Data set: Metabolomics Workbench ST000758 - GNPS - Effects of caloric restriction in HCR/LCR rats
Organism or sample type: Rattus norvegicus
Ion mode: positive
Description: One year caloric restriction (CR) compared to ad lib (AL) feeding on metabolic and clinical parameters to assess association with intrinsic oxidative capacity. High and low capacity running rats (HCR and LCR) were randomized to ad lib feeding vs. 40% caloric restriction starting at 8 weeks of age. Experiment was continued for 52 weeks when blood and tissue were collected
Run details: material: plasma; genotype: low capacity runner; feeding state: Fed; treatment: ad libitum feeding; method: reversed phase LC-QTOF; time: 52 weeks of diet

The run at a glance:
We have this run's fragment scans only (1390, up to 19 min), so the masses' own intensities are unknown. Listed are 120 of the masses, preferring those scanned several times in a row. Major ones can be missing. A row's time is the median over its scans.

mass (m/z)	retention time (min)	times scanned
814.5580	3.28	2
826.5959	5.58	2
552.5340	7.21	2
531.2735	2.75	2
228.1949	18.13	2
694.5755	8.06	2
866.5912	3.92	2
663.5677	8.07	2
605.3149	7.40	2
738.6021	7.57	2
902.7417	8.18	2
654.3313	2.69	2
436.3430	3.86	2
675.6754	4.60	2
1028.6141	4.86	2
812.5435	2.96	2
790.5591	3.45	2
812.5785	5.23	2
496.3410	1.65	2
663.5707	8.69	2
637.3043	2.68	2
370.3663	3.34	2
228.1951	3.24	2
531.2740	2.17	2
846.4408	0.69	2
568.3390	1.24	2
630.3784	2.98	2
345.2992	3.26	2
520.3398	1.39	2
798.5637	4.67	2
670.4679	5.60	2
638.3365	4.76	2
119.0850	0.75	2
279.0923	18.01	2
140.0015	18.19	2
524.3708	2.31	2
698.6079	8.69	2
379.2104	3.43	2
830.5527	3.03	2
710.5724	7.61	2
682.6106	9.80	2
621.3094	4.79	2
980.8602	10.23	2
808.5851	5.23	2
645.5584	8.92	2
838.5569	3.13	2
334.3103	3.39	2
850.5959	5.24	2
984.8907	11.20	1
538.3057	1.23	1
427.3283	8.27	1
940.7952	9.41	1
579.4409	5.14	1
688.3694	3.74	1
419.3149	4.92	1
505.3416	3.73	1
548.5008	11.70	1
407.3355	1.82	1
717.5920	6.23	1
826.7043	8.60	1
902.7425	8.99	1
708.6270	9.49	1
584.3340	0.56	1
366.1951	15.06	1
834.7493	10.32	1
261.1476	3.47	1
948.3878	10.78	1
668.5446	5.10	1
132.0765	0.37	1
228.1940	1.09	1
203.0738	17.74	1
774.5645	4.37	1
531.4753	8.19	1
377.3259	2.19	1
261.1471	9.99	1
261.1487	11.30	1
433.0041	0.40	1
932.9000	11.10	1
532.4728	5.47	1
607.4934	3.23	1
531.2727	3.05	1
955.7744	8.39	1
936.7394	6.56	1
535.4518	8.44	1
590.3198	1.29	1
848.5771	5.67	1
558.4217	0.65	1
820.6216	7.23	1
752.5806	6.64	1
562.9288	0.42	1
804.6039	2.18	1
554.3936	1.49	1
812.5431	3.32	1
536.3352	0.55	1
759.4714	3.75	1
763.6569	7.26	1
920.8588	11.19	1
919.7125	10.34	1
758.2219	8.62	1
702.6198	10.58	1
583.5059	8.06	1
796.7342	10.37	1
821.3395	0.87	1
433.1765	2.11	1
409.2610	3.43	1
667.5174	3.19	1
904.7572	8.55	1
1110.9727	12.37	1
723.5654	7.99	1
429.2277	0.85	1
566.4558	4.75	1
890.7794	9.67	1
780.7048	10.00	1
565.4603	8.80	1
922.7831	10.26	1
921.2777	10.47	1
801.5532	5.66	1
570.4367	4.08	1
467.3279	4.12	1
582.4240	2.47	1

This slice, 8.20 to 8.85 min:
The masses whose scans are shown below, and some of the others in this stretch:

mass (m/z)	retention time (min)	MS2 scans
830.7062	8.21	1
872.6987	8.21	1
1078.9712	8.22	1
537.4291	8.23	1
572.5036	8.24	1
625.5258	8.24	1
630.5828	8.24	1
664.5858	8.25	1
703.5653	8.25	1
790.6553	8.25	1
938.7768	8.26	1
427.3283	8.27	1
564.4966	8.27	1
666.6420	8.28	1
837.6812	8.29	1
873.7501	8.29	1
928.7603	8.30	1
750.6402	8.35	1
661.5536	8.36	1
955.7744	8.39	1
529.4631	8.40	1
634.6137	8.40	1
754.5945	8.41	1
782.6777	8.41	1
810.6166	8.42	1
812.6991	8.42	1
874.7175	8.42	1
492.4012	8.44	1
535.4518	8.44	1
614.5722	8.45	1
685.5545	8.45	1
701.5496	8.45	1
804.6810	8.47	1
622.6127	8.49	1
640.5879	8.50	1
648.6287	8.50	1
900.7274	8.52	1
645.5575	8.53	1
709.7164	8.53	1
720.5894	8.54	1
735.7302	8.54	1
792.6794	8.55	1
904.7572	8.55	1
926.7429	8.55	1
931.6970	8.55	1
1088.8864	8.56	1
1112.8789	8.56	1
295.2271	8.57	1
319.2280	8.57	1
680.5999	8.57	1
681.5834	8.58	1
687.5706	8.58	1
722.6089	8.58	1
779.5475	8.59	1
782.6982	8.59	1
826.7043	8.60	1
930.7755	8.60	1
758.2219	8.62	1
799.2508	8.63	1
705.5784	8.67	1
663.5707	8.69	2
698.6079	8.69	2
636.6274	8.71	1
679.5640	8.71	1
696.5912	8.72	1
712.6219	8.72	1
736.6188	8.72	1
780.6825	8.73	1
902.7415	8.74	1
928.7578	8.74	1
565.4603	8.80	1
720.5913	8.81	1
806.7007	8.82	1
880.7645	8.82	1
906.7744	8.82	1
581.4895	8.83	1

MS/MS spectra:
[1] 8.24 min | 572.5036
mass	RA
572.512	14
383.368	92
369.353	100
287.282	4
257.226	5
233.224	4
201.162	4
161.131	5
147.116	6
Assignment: Ranked ion formulas (unconfirmed): C37H66NO3+, score 0.74. The first would be C37H65NO3 as [M+H]+. Under C37H66NO3+: assigned product ions: 383.368 C28H47+, 369.353 C27H45+, 257.226 C19H29+, 147.116 C11H15+. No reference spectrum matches.

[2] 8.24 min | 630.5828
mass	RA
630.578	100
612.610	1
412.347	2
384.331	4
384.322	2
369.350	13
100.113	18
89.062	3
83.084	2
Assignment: A weak lead: Cer 39:1;O2, C39H77NO3, [M+Na]+. This ion alone may not settle the call. Estimated probability 0.52.
Annotated peaks:
100.113: C6H14N+
630.578: precursor

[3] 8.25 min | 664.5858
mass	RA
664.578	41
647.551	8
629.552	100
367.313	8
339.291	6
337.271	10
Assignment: Ion formula probably C41H78NO5+.
Annotated peaks:
339.291: C21H39O3+
629.552: C41H73O4+

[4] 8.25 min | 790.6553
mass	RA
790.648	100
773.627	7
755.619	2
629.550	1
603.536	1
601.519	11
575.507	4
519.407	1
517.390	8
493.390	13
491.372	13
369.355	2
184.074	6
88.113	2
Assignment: Mass differences fit H2O + NH3 to 755.619. By mass alone: 88.113 C5H14N+. No confident formula. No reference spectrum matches.

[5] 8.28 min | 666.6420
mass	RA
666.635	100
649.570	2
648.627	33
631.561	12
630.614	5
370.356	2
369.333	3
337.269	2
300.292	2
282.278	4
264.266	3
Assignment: Likely the lipid Cer 42:1;O3 (C42H83NO4, [M+H]+). This scan alone may not settle the call. Estimated probability 0.80.
Annotated peaks:
282.278: C18H36NO+
300.292: C18H38NO2+
648.627: C42H82NO3+
666.635: precursor

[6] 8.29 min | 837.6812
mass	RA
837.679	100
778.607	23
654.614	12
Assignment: Likely the lipid SM 42:1;O2 (C47H95N2O6P, [M+Na]+). Estimated probability 0.84.
Annotated peaks:
778.607: C44H86NNaO6P+
837.679: precursor

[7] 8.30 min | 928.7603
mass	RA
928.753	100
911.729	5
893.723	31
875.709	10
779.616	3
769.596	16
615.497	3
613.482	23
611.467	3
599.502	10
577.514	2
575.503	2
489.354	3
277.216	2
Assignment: Ion formula probably C57H102NO8+.
Annotated peaks:
277.216: C18H29O2+
489.354: C37H45+
575.503: C37H67O4+
599.502: C39H67O4+
611.467: C39H63O5+
613.482: C39H65O5+
615.497: C39H67O5+
769.596: C48H81O7+
875.709: C57H95O6+
893.723: C57H97O7+
911.729: C57H99O8+
928.753: precursor

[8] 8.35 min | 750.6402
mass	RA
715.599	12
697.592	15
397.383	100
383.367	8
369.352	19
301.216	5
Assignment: Ranked ion formulas (unconfirmed): C49H84NO4+, score 0.30. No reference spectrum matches.

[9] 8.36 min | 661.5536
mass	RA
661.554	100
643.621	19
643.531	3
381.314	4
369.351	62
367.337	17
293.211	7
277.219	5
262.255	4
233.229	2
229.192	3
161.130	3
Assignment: A weak lead: CE 18:4;O, C45H72O3, [M+H]+. Estimated probability 0.70.
Annotated peaks:
233.229: C17H29+
277.219: C18H29O2+
293.211: C18H29O3+
367.337: C27H43+
369.351: C27H45+
381.314: C27H41O+
661.554: precursor

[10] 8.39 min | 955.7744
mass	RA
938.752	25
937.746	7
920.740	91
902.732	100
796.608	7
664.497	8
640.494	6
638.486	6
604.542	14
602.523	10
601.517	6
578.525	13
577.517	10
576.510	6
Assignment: Mass differences fit NH3 to 938.752, H2O + NH3 to 920.740. No confident formula. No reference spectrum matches.

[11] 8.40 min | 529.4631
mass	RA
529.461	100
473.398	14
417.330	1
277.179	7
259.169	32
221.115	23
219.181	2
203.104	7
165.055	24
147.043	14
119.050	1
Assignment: [M+H]+ of C35H60O3; a weak lead is CCCCCCCCCCCCCCCCCCOC(=O)C=Cc1cc(C(C)(C)C)c(O)c(C(C)(C)C)c1 or something close to it. Estimated probability 0.67.
Annotated peaks:
119.050: C8H7O+
165.055: C9H9O3+
259.169: C17H23O2+
277.179: C17H25O3+
473.398: C31H53O3+
529.461: precursor

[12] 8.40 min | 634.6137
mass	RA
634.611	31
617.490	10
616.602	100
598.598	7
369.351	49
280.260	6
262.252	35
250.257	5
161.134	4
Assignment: A weak lead: Cer 41:2;O2, C41H79NO3, [M+H]+. Estimated probability 0.60.
Annotated peaks:
161.134: C12H17+
262.252: C18H32N+
598.598: C41H76NO+
616.602: C41H78NO2+
634.611: precursor

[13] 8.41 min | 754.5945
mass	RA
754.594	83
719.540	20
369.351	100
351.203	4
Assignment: Ion C47H80NO6+, likely [M+NH4]+ of C47H76O6; structure open. Estimated probability 0.87. Likely class: Steroids and steroid derivatives. This scan alone may not settle the call.
Annotated peaks:
369.351: C27H45+
754.594: precursor
Ranked candidates for C47H76O6 [M+NH4]+:
CCCCCC(C=CC1C2CC(OO2)C1CC=CCCCC(=O)OC1CCC2(C)C(=CCC3C2CCC2(C)C(C(C)CCCC(C)C)CCC32)C1)OO (0.07)
CCCCCC(O)C=CC1C(=O)CC(O)C1CC(=O)CCCCC(=O)OC1CCC2(C)C(=CCC3C2CCC2(C)C(C(C)CCCC(C)C)CCC32)C1 (in silico) (0.07)
CCCCCC=CCC(C=CC1C2CC(OO2)C1CCCC(=O)OC1CCC2(C)C(=CCC3C2CCC2(C)C(C(C)CCCC(C)C)CCC32)C1)OO (0.05)
CCCCCC=CC=CC1CC(C(CC=CCCCC(=O)OC2CCC3(C)C(=CCC4C3CCC3(C)C(C(C)CCCC(C)C)CCC43)C2)OO)OO1 (0.04)
other (0.77)

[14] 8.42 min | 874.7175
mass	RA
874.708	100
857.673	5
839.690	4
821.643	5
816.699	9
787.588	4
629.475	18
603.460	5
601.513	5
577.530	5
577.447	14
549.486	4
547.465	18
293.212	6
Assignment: Ion formula C53H96NO8+; adduct and structure open. Estimated probability 0.93. Likely class: Glycerolipids. This scan alone may not settle the call.
Annotated peaks:
293.212: C18H29O3+
549.486: C35H65O4+
577.447: C35H61O6+
603.460: C37H63O6+
629.475: C39H65O6+
874.708: precursor

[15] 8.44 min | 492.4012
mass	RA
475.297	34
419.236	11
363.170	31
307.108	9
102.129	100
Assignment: Ion formula probably C30H54NO4+. This scan alone may not settle the call. Much of the strong signal is not assigned to this ion.

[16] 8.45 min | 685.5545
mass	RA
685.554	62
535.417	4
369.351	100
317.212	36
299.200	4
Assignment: Ion formula probably C47H73O3+. Estimated probability 0.57.
Annotated peaks:
299.200: C20H27O2+
317.212: C20H29O3+
369.351: C27H45+
535.417: C36H55O3+
685.554: precursor
Ranked candidates:
CCCCCC(O)C=CC1C(=O)C=CC1CC=CCCCC(=O)OC1CCC2(C)C(=CCC3C2CCC2(C)C(C(C)CCCC(C)C)CCC32)C1 as [M+H-H2O]+ (0.12)
CCCCCC=CC=C1C(=O)C=CC1CC=CCCCC(=O)OC1CCC2(C)C(=CCC3C2CCC2(C)C(C(C)CCCC(C)C)CCC32)C1 as [M+H]+ (in silico) (0.05)
CCCCCC(O)C=CC1C(O)CC(=O)C1CC=CCCCC(=O)OC1CCC2(C)C(=CCC3C2CCC2(C)C(C(C)CCCC(C)C)CCC32)C1 as [M+H-2H2O]+ (0.05)
other (0.78)

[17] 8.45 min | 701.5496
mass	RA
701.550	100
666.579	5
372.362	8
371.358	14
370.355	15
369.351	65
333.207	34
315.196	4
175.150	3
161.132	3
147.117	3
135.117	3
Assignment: Elutes with scan 13, and the two masses fit one molecule, C47H76O6, as [M+NH4]+ there and [M+H-2H2O]+ here. So this ion is probably C47H73O4+.
Annotated peaks:
135.117: C10H15+
147.117: C11H15+
161.132: C12H17+
315.196: C20H27O3+
333.207: C20H29O4+
369.351: C27H45+
701.550: precursor
Ranked candidates for C47H72O4 [M+H]+:
CCCCC1CCC(c2ccc(OC(=O)CCC(=O)OC3CCC4(C)C(=CCC5C4CCC4(C)C(C(C)CCCC(C)C)CCC54)C3)cc2)CC1 (0.08)
CC(C)CCCC(C)C1CCC2C3CC=C4CC(OC(=O)CCCC=CCC5C=CC(=O)C5=CC=CCCCCCO)CCC4(C)C3CCC12C (in silico) (0.07)
other (0.85)

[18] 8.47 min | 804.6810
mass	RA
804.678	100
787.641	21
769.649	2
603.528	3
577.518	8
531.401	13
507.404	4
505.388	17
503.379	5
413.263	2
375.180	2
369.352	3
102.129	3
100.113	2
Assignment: Mass differences fit H2O + NH3 to 769.649. By mass alone: 102.129 C6H16N+, 100.113 C6H14N+. No confident formula. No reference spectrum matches.

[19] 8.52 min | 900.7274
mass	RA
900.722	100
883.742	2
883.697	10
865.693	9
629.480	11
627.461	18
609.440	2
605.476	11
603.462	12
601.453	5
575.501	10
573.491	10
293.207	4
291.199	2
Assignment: Ion formula C55H98NO8+; adduct and structure open. Estimated probability 0.90. Likely class: Glycerolipids.
Annotated peaks:
573.491: C37H65O4+
575.501: C37H67O4+
603.462: C37H63O6+
605.476: C37H65O6+
609.440: C35H61O8+
627.461: C39H63O6+
629.480: C39H65O6+
865.693: C55H93O7+
883.697: C55H95O8+
900.722: precursor

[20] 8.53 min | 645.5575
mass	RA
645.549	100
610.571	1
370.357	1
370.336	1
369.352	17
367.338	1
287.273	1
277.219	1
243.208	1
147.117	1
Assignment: By mass alone: 147.117 C11H15+. Ranked ion formulas (unconfirmed): C40H73N2O4+, score 0.12. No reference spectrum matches.

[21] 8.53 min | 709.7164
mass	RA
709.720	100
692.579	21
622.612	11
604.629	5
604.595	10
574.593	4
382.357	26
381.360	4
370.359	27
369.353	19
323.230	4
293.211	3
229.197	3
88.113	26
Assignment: By mass alone: 88.113 C5H14N+. Ranked ion formulas (unconfirmed): C45H93N2O3+, score 0.13. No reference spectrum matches.

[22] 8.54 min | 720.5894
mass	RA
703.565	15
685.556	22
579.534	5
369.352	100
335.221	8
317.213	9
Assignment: [M+NH4]+ of C47H74O4; best candidate, uncertain: CCCCCC(O)C=CC1C(=O)C=CC1CC=CCCCC(=O)OC1CCC2(C)C(=CCC3C2CCC2(C)C(C(C)CCCC(C)C)CCC32)C1. Estimated probability 0.61. Likely class: Steroids and steroid derivatives.
Annotated peaks:
317.213: C20H29O3+
335.221: C20H31O4+
369.352: C27H45+
579.534: C37H71O4+
685.556: C47H73O3+
703.565: C47H75O4+
Ranked candidates for C47H74O4 [M+NH4]+:
CCCCCC(O)C=CC1C(=O)C=CC1CC=CCCCC(=O)OC1CCC2(C)C(=CCC3C2CCC2(C)C(C(C)CCCC(C)C)CCC32)C1 (0.61)
other (0.39)

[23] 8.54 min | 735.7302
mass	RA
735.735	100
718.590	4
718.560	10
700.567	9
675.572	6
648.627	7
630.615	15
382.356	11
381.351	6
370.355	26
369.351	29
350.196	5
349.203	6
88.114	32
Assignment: By mass alone: 88.114 C5H14N+. Ranked ion formulas (unconfirmed): C47H95N2O3+, score 0.08. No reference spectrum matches.

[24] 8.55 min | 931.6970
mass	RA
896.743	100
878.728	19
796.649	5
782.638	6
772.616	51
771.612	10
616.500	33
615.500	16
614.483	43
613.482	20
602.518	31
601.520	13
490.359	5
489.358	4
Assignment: Ion formula probably C57H96NaO8+. This ion alone may not settle the call. Estimated probability 0.87.

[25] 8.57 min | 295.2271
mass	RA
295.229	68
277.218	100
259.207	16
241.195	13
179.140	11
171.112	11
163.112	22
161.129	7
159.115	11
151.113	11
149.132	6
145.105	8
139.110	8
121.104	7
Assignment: Ion C18H31O3+, likely [M+H]+ of C18H30O3; structure open. Estimated probability 0.90.
Annotated peaks:
149.132: C11H17+
151.113: C10H15O+
163.112: C11H15O+
241.195: C18H25+
259.207: C18H27O+
277.218: C18H29O2+
295.229: precursor

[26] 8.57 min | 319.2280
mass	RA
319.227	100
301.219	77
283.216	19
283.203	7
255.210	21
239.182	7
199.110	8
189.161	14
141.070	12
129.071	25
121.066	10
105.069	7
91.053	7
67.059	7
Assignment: Ion C20H31O3+, likely [M+H]+ of C20H30O3; structure open. Estimated probability 0.83.
Annotated peaks:
91.053: C7H7+
105.069: C8H9+
121.066: C8H9O+
129.071: C10H9+
141.070: C11H9+
255.210: C19H27+
301.219: C20H29O2+
319.227: precursor

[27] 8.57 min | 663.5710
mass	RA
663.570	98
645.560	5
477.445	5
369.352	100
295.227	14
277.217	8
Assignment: Ion C45H75O3+, likely [M+H]+ of C45H74O3; structure open. Estimated probability 0.98. Likely class: Steroids and steroid derivatives.
Annotated peaks:
277.217: C18H29O2+
295.227: C18H31O3+
369.352: C27H45+
477.445: C35H57+
645.560: C45H73O2+
663.570: precursor
Ranked candidates for C45H74O3 [M+H]+:
CCCCCc1oc(CCCCCCC(=O)OC2CCC3(C)C(=CCC4C3CCC3(C)C(C(C)CCCC(C)C)CCC43)C2)c(C)c1C (0.14)
other (0.86)

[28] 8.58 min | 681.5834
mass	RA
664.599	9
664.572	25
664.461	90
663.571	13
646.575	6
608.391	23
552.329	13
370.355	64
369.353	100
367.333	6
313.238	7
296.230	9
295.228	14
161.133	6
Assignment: Ion formula probably C45H77O4+.

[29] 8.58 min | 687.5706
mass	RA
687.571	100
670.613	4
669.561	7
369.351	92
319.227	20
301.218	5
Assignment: Ion formula probably C47H75O3+. This ion alone may not settle the call. Estimated probability 0.70.
Annotated peaks:
301.218: C20H29O2+
319.227: C20H31O3+
369.351: C27H45+
669.561: C47H73O2+
687.571: precursor

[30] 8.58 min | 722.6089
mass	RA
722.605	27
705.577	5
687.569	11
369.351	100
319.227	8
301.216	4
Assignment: Lipid CE 20:4;O2 (C47H76O4, [M+NH4]+); chains and positions are not fixed. Estimated probability 0.93.
Annotated peaks:
301.216: C20H29O2+
319.227: C20H31O3+
369.351: C27H45+
687.569: C47H75O3+
722.605: precursor

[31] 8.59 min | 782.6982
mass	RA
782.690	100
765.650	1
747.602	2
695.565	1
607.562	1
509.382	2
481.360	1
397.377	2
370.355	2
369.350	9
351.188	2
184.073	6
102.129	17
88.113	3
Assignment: By mass alone: 102.129 C6H16N+, 88.113 C5H14N+. No confident formula. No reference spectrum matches.

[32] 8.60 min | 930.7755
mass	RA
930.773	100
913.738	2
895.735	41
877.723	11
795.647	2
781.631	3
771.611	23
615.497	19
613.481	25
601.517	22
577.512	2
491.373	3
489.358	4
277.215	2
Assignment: Ion C57H104NO8+, likely [M+NH4]+ of C57H100O8; structure open. Estimated probability 0.94. Likely class: Glycerolipids.
Annotated peaks:
277.215: C18H29O2+
489.358: C30H49O5+
601.517: C39H69O4+
613.481: C39H65O5+
615.497: C39H67O5+
771.611: C48H83O7+
877.723: C57H97O6+
895.735: C57H99O7+
930.773: precursor

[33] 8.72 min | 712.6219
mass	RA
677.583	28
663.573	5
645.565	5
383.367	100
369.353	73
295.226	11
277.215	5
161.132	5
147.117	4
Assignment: Ion formula probably C46H82NO4+. Estimated probability 0.65.
Annotated peaks:
147.117: C11H15+
161.132: C12H17+
277.215: C18H29O2+
295.226: C18H31O3+
369.353: C27H45+
383.367: C28H47+
645.565: C45H73O2+
663.573: C45H75O3+
677.583: C46H77O3+
Ranked candidates for C46H78O4 [M+NH4]+:
CCCCCCCCC=CCCCCCCCC(=O)OC(=O)OC1CCC2(C)C(=CCC3C2CCC2(C)C(C(C)CCCC(C)C)CCC32)C1 (0.26)
CCCCCC=CC=CC(CCCCCCCC(=O)OC1CCC2(C)C(=CCC3C2CCC2(C)C(C(C)CCC(C)C(C)C)CCC32)C1)OO (in silico) (0.04)
other (0.70)

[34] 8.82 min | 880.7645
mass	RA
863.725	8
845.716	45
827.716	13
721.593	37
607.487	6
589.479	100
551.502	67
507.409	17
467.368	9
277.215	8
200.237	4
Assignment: Ion formula C53H102NO8+; adduct and structure open.

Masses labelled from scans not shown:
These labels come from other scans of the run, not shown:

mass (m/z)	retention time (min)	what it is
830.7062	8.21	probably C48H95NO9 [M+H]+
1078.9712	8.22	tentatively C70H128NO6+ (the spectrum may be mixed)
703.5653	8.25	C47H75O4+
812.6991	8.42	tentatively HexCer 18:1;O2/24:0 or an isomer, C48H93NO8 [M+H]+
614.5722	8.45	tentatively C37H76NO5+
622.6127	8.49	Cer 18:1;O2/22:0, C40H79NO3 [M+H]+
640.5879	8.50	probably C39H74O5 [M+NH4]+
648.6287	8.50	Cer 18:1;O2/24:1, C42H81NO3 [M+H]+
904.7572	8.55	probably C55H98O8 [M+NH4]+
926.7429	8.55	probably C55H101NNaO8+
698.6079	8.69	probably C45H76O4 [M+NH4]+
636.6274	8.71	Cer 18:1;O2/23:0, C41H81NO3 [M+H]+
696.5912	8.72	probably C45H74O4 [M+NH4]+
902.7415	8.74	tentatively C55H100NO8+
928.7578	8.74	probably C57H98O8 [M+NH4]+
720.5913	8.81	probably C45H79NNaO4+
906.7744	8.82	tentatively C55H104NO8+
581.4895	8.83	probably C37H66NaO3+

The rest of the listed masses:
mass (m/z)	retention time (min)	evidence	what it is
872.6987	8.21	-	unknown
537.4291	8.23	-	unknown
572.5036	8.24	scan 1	unknown
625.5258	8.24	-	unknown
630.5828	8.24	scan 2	tentatively Cer 39:1;O2, C39H77NO3 [M+Na]+
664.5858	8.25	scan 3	tentatively C41H78NO5+
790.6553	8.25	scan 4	unknown
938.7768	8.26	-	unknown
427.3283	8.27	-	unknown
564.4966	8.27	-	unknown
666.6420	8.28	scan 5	likely Cer 42:1;O3, C42H83NO4 [M+H]+
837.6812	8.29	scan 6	likely SM 42:1;O2, C47H95N2O6P [M+Na]+
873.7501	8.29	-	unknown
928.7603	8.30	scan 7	tentatively C57H102NO8+
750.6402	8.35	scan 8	unknown
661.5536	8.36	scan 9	tentatively CE 18:4;O, C45H72O3 [M+H]+
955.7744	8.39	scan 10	unknown
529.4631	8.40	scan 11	tentatively CCCCCCCCCCCCCCCCCCOC(=O)C=Cc1cc(C(C)(C)C)c(O)c(C(C)(C)C)c1 or an isomer, C35H60O3 [M+H]+, usually a lab contaminant
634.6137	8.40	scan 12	tentatively Cer 41:2;O2, C41H79NO3 [M+H]+
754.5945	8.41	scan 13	probably C47H76O6 [M+NH4]+
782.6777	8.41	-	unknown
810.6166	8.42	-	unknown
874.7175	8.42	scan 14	probably C53H96NO8+
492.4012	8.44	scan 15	tentatively C30H54NO4+ (the spectrum may be mixed)
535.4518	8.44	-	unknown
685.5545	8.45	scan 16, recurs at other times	tentatively C47H73O3+ (perhaps background, or a peak's tail)
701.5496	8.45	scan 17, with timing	probably [M+H-2H2O]+ of the molecule that gives 754.5945 (C47H76O6)
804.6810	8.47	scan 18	unknown
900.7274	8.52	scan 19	C55H98NO8+
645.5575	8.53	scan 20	unknown
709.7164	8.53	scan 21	unknown
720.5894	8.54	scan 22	tentatively CCCCCC(O)C=CC1C(=O)C=CC1CC=CCCCC(=O)OC1CCC2(C)C(=CCC3C2CCC2(C)C(C(C)CCCC(C)C)CCC32)C1, C47H74O4 [M+NH4]+
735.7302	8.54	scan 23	unknown
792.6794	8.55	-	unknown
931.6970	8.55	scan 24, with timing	tentatively C57H96NaO8+, though it may just be [M+2Na-H]+ of the molecule that gives 904.7572 (C55H98O8)
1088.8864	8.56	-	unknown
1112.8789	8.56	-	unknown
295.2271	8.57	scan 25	probably C18H30O3 [M+H]+
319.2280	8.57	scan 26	probably C20H30O3 [M+H]+
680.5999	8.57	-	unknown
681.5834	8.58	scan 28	tentatively C45H77O4+
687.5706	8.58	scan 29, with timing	probably [M+H-H2O]+ of the molecule that gives 722.6089 (CE 20:4;O2)
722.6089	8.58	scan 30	CE 20:4;O2, C47H76O4 [M+NH4]+
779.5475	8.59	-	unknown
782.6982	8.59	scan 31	unknown
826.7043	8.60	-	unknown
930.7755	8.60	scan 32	probably C57H100O8 [M+NH4]+
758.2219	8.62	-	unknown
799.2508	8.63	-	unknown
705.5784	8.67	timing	probably [M+H]+ of the molecule that gives 722.6089 (CE 20:4;O2)
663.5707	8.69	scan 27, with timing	probably [M+H-H2O]+ of the molecule that gives 698.6079 (C45H76O4)
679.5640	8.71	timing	probably [M+H]+ of the molecule that gives 696.5912 (C45H74O4)
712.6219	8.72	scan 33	tentatively C46H82NO4+
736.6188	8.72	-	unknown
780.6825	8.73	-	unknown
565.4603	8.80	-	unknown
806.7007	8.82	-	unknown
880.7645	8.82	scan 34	probably C53H102NO8+

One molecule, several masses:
- At 8.41 min, 2 masses probably come from one molecule, C47H76O6: 754.5945 [M+NH4]+ and 701.5496 [M+H-2H2O]+.
- At 8.58 min, 3 masses probably come from one molecule, CE 20:4;O2 (C47H76O4): 722.6089 [M+NH4]+, 705.5784 [M+H]+ and 687.5706 [M+H-H2O]+.
- At 8.69 min, 2 masses probably come from one molecule, C45H76O4: 698.6079 [M+NH4]+ and 663.5707 [M+H-H2O]+.
- At 8.72 min, 2 masses probably come from one molecule, C45H74O4: 696.5912 [M+NH4]+ and 679.5640 [M+H]+.